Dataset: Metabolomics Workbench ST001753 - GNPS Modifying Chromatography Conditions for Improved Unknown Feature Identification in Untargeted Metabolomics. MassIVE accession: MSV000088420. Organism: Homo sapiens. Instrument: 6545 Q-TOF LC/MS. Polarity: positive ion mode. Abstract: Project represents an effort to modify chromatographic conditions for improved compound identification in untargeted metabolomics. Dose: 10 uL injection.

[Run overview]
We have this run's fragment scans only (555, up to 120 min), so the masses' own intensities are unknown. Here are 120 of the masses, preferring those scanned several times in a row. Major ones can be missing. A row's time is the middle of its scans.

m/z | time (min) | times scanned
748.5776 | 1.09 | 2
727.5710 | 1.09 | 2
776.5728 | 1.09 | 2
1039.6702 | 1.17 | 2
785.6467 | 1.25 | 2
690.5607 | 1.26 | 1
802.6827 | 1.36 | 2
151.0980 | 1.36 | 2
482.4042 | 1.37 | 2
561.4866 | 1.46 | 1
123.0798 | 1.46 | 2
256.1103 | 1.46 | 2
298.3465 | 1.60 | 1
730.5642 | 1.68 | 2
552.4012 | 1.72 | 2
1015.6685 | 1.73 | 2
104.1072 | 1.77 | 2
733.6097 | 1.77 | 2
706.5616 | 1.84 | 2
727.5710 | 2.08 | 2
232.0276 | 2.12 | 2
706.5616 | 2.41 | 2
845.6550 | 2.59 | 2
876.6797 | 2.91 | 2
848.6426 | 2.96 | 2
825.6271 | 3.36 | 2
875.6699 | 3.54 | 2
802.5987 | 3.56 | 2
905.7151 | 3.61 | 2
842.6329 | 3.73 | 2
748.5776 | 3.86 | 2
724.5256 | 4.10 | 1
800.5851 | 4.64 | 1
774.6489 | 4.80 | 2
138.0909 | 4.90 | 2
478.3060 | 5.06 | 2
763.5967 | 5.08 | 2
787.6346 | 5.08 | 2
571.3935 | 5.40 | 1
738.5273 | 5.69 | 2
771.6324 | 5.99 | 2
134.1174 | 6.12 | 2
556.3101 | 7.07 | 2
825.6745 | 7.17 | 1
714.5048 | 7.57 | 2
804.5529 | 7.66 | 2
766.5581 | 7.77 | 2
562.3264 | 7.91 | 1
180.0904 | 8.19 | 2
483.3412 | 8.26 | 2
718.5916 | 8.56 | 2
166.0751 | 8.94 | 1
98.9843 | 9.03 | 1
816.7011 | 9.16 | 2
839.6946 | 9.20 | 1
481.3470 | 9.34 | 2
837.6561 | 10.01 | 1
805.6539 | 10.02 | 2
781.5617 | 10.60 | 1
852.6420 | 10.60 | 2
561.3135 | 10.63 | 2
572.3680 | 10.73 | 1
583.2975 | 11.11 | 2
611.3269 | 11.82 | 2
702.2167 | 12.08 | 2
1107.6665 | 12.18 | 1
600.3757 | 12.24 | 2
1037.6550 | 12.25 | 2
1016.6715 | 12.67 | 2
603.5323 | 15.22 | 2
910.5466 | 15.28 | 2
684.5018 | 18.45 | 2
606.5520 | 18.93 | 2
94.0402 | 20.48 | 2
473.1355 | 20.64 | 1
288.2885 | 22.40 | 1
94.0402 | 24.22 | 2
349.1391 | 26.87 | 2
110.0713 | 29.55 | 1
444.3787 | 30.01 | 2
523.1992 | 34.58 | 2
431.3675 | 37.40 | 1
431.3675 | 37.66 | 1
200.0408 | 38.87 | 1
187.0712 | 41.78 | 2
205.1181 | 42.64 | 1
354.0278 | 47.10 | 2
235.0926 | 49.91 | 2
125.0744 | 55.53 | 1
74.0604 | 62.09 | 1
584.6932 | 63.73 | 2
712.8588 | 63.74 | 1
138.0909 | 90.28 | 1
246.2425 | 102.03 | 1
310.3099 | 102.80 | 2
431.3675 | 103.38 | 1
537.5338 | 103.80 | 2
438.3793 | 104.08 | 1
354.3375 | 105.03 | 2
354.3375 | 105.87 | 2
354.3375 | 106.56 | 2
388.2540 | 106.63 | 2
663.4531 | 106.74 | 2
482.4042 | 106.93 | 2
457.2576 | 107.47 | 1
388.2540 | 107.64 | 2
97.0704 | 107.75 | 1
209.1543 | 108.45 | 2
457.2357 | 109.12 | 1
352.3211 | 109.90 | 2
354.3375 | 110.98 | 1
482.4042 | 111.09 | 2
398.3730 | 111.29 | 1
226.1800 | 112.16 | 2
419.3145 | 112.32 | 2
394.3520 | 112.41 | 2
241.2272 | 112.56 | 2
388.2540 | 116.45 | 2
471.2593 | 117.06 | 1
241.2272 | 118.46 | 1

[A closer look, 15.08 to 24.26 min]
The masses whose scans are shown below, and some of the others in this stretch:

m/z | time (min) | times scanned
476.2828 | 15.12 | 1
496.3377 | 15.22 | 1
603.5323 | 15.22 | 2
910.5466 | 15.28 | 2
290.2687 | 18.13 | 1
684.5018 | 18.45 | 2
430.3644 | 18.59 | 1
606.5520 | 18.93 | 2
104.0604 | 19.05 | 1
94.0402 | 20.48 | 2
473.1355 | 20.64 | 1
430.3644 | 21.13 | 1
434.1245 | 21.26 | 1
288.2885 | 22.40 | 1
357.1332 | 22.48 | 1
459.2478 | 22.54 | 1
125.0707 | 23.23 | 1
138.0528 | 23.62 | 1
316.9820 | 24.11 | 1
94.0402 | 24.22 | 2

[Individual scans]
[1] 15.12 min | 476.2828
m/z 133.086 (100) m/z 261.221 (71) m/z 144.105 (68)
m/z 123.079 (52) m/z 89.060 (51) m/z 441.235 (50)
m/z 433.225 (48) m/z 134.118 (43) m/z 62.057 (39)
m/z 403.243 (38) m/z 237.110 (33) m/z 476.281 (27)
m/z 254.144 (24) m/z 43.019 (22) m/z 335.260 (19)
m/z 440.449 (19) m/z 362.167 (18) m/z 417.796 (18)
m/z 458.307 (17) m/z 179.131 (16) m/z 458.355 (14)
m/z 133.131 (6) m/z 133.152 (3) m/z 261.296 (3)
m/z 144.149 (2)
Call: By mass alone: 134.118 C6H16NO2+, 89.060 C4H9O2+, 43.019 C2H3O+. Often a marker: 89.060 (polyethylene glycol unit); isomers are possible.

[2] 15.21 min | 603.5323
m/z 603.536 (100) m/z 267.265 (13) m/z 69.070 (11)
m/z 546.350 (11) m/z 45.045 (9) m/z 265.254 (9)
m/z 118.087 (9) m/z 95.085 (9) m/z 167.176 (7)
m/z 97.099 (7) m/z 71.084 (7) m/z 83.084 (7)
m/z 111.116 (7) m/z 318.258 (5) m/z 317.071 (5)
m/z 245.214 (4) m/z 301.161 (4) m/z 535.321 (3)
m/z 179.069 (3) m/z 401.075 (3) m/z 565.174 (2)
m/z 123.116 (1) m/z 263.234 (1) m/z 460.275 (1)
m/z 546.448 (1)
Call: Tentative composition C39H71O4+. This spectrum alone may not be enough to confirm it.

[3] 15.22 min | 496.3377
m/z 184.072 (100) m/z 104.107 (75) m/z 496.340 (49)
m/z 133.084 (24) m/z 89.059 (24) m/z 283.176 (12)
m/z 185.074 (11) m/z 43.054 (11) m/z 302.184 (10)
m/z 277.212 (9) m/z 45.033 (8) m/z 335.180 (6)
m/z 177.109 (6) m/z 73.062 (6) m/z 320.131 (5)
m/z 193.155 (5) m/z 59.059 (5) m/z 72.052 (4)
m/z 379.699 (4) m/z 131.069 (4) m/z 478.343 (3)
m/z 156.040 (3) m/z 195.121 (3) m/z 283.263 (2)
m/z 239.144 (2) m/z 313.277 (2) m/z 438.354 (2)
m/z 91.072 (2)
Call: LPC 16:0, C24H50NO7P, [M+H]+; lysophosphatidylcholine by its class-specific fragments.
Annotated peaks:
  m/z 43.054 C3H7+
  m/z 45.033 C2H5O+
  m/z 104.107 C5H14NO+
  m/z 184.072 C5H15NO4P+
  m/z 496.340 C24H51NO7P+ precursor

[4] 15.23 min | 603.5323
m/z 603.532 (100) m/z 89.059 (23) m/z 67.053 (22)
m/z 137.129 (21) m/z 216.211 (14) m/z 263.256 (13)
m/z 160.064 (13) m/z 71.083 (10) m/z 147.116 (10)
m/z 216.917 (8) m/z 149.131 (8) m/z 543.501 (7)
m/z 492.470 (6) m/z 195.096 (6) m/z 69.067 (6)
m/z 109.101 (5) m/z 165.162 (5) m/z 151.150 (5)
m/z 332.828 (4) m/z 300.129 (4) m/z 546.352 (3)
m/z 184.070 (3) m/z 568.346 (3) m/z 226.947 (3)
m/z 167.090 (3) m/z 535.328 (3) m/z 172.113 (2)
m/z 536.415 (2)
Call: By mass alone: 147.116 C11H15+, 109.101 C8H13+, 89.059 C4H9O2+. Often a marker: 89.059 (polyethylene glycol unit); isomers are possible.

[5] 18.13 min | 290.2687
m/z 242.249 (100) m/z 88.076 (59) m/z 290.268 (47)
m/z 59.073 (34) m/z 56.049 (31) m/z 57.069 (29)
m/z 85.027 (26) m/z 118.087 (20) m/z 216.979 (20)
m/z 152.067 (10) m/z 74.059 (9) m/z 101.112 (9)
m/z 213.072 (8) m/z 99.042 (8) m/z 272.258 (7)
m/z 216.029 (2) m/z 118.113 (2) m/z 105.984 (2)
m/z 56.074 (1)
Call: Composition C16H36NO3+; not identified further. (p = 0.99). Likely class: Organonitrogen compounds.
Annotated peaks:
  m/z 56.049 C3H6N+
  m/z 57.069 C4H9+
  m/z 74.059 C3H8NO+
  m/z 88.076 C4H10NO+
  m/z 118.087 C5H12NO2+
  m/z 242.249 C15H32NO+
  m/z 272.258 C16H34NO2+
  m/z 290.268 C16H36NO3+ precursor
Structure candidates for C16H35NO3 [M+H]+, most likely first:
  N,N-bis(2-hydroxyethyl)dodecan-1-amine oxide, CCCCCCCCCCCC[N+]([O-])(CCO)CCO: 52%
  other: 48%

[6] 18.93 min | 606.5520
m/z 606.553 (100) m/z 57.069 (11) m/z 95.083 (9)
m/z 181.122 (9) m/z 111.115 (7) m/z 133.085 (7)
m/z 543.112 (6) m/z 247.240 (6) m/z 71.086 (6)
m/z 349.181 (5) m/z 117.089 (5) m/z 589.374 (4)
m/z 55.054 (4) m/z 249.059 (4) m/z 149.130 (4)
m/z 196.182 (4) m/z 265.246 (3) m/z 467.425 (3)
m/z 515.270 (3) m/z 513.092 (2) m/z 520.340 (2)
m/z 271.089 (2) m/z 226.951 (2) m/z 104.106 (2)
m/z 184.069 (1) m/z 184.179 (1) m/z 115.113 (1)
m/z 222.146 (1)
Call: By mass alone: 115.113 C7H15O+, 71.086 C5H11+, 57.069 C4H9+, 55.054 C4H7+.

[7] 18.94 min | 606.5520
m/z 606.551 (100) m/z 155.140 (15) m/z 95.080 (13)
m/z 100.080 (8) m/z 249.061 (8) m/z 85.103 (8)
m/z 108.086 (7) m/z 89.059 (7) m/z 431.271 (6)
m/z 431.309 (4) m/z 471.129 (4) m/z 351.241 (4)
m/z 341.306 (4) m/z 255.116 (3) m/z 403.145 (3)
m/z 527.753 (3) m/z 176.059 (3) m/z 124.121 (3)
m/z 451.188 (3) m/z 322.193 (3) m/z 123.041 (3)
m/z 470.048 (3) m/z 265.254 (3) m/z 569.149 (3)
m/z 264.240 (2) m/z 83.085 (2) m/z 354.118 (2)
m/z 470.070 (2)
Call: By mass alone: 89.059 C4H9O2+, 83.085 C6H11+. Often a marker: 89.059 (polyethylene glycol unit); isomers are possible.

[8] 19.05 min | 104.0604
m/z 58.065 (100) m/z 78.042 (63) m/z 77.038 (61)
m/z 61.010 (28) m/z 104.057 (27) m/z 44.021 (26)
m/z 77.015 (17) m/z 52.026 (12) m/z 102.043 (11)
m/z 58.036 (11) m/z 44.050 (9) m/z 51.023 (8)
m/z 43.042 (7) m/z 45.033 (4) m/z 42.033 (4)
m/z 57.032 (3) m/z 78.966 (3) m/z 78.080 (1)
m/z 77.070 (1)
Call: By mass alone: 77.038 C6H5+, 51.023 C4H3+.

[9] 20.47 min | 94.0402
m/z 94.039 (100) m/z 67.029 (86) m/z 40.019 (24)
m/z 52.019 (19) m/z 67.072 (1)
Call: Likely formula C4H3N3 ([M+H]+, ion C4H4N3+). (p = 0.99).
Annotated peaks:
  m/z 40.019 C2H2N+
  m/z 52.019 C3H2N+
  m/z 67.029 C3H3N2+
  m/z 94.039 C4H4N3+ precursor
Structure candidates for C4H3N3 [M+H]+, most likely first:
  1H-imidazole-5-carbonitrile, N#Cc1cnc[nH]1: 8%
  2-(aminomethylidene)propanedinitrile, N#CC(C#N)=CN: 7%
  other: 85%

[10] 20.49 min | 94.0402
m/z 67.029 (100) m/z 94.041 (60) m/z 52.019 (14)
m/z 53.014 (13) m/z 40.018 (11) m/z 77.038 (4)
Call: Likely formula C4H3N3 ([M+H]+, ion C4H4N3+). (p = 0.98).
Annotated peaks:
  m/z 40.018 C2H2N+
  m/z 52.019 C3H2N+
  m/z 53.014 C2HN2+
  m/z 67.029 C3H3N2+
  m/z 94.041 C4H4N3+ precursor
Structure candidates for C4H3N3 [M+H]+, most likely first:
  1H-imidazole-5-carbonitrile, N#Cc1cnc[nH]1: 8%
  2-(aminomethylidene)propanedinitrile, N#CC(C#N)=CN: 7%
  other: 85%

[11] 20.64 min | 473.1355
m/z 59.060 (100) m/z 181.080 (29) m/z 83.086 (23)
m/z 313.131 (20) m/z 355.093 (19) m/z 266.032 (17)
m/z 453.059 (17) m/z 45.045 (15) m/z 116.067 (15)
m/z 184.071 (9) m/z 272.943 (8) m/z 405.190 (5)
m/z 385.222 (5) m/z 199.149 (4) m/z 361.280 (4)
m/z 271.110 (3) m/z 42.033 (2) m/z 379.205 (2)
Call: By mass alone: 83.086 C6H11+, 59.060 C2H7N2+. Tentative formulas, best first: C21H26N2NaO7S+, score 0.16.

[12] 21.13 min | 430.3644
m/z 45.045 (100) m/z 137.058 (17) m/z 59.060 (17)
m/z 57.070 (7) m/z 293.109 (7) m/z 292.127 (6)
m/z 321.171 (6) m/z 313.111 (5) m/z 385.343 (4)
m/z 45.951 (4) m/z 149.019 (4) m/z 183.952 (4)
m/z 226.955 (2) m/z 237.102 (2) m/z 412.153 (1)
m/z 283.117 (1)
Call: By mass alone: 59.060 C2H7N2+, 57.070 C4H9+. Tentative formulas, best first: C23H48N3O4+, score 0.34.

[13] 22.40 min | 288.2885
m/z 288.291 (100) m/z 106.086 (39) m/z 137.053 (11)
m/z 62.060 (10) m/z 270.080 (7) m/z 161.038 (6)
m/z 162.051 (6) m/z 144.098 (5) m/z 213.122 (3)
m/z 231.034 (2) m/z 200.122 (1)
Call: Tentative composition C17H38NO2+. (p = 0.75).
Annotated peaks:
  m/z 62.060 C2H8NO+
  m/z 106.086 C4H12NO2+
  m/z 288.291 C17H38NO2+ precursor

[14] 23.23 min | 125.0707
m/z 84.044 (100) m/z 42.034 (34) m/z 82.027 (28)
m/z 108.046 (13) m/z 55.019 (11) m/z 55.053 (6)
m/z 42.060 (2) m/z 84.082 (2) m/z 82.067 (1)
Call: Composition C6H9N2O+; not identified further. (p = 0.99). Likely class: Diazines.
Annotated peaks:
  m/z 42.034 C2H4N+
  m/z 55.053 C4H7+
  m/z 84.044 C4H6NO+

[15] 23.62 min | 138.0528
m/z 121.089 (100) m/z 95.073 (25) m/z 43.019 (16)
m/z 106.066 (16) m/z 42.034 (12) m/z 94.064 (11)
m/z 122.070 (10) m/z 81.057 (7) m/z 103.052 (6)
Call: Composition C5H9NNaO2+; not identified further. Another ion of the same compound would help confirm this.

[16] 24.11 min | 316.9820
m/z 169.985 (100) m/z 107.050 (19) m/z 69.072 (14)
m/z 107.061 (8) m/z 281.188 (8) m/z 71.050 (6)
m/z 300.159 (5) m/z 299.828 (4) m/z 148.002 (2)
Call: By mass alone: 107.050 C7H7O+, 71.050 C4H7O+.

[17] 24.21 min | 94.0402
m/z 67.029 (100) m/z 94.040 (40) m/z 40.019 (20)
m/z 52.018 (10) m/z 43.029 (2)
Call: Likely formula C4H3N3 ([M+H]+, ion C4H4N3+). (p = 0.99).
Annotated peaks:
  m/z 40.019 C2H2N+
  m/z 52.018 C3H2N+
  m/z 67.029 C3H3N2+
  m/z 94.040 C4H4N3+ precursor
Structure candidates for C4H3N3 [M+H]+, most likely first:
  1H-imidazole-5-carbonitrile, N#Cc1cnc[nH]1: 8%
  2-(aminomethylidene)propanedinitrile, N#CC(C#N)=CN: 7%
  other: 85%

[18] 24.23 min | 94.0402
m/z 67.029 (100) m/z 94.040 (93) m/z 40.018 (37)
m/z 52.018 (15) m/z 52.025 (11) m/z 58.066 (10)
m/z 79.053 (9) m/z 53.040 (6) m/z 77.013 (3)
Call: Likely formula C4H3N3 ([M+H]+, ion C4H4N3+). (p = 0.97).
Annotated peaks:
  m/z 40.018 C2H2N+
  m/z 52.018 C3H2N+
  m/z 67.029 C3H3N2+
  m/z 94.040 C4H4N3+ precursor
Structure candidates for C4H3N3 [M+H]+, most likely first:
  1H-imidazole-5-carbonitrile, N#Cc1cnc[nH]1: 8%
  2-(aminomethylidene)propanedinitrile, N#CC(C#N)=CN: 7%
  other: 85%

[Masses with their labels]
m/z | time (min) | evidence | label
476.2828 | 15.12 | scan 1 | unassigned
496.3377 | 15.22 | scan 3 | LPC 16:0, C24H50NO7P [M+H]+
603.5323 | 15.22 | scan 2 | tentatively C39H71O4+
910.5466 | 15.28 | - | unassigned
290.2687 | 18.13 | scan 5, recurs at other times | C16H36NO3+ (perhaps background, or a peak's tail)
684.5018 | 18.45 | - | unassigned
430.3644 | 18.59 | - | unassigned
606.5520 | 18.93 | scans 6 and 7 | unassigned
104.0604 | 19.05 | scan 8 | unassigned
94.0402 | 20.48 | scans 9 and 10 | probably C4H3N3 [M+H]+
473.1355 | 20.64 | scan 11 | unassigned
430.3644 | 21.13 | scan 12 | unassigned
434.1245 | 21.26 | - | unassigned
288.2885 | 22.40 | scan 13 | tentatively C17H38NO2+
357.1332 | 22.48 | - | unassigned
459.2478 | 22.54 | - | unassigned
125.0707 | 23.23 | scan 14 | C6H9N2O+
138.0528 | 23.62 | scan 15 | probably C5H9NNaO2+
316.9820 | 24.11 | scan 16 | unassigned
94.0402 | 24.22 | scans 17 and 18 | probably C4H3N3 [M+H]+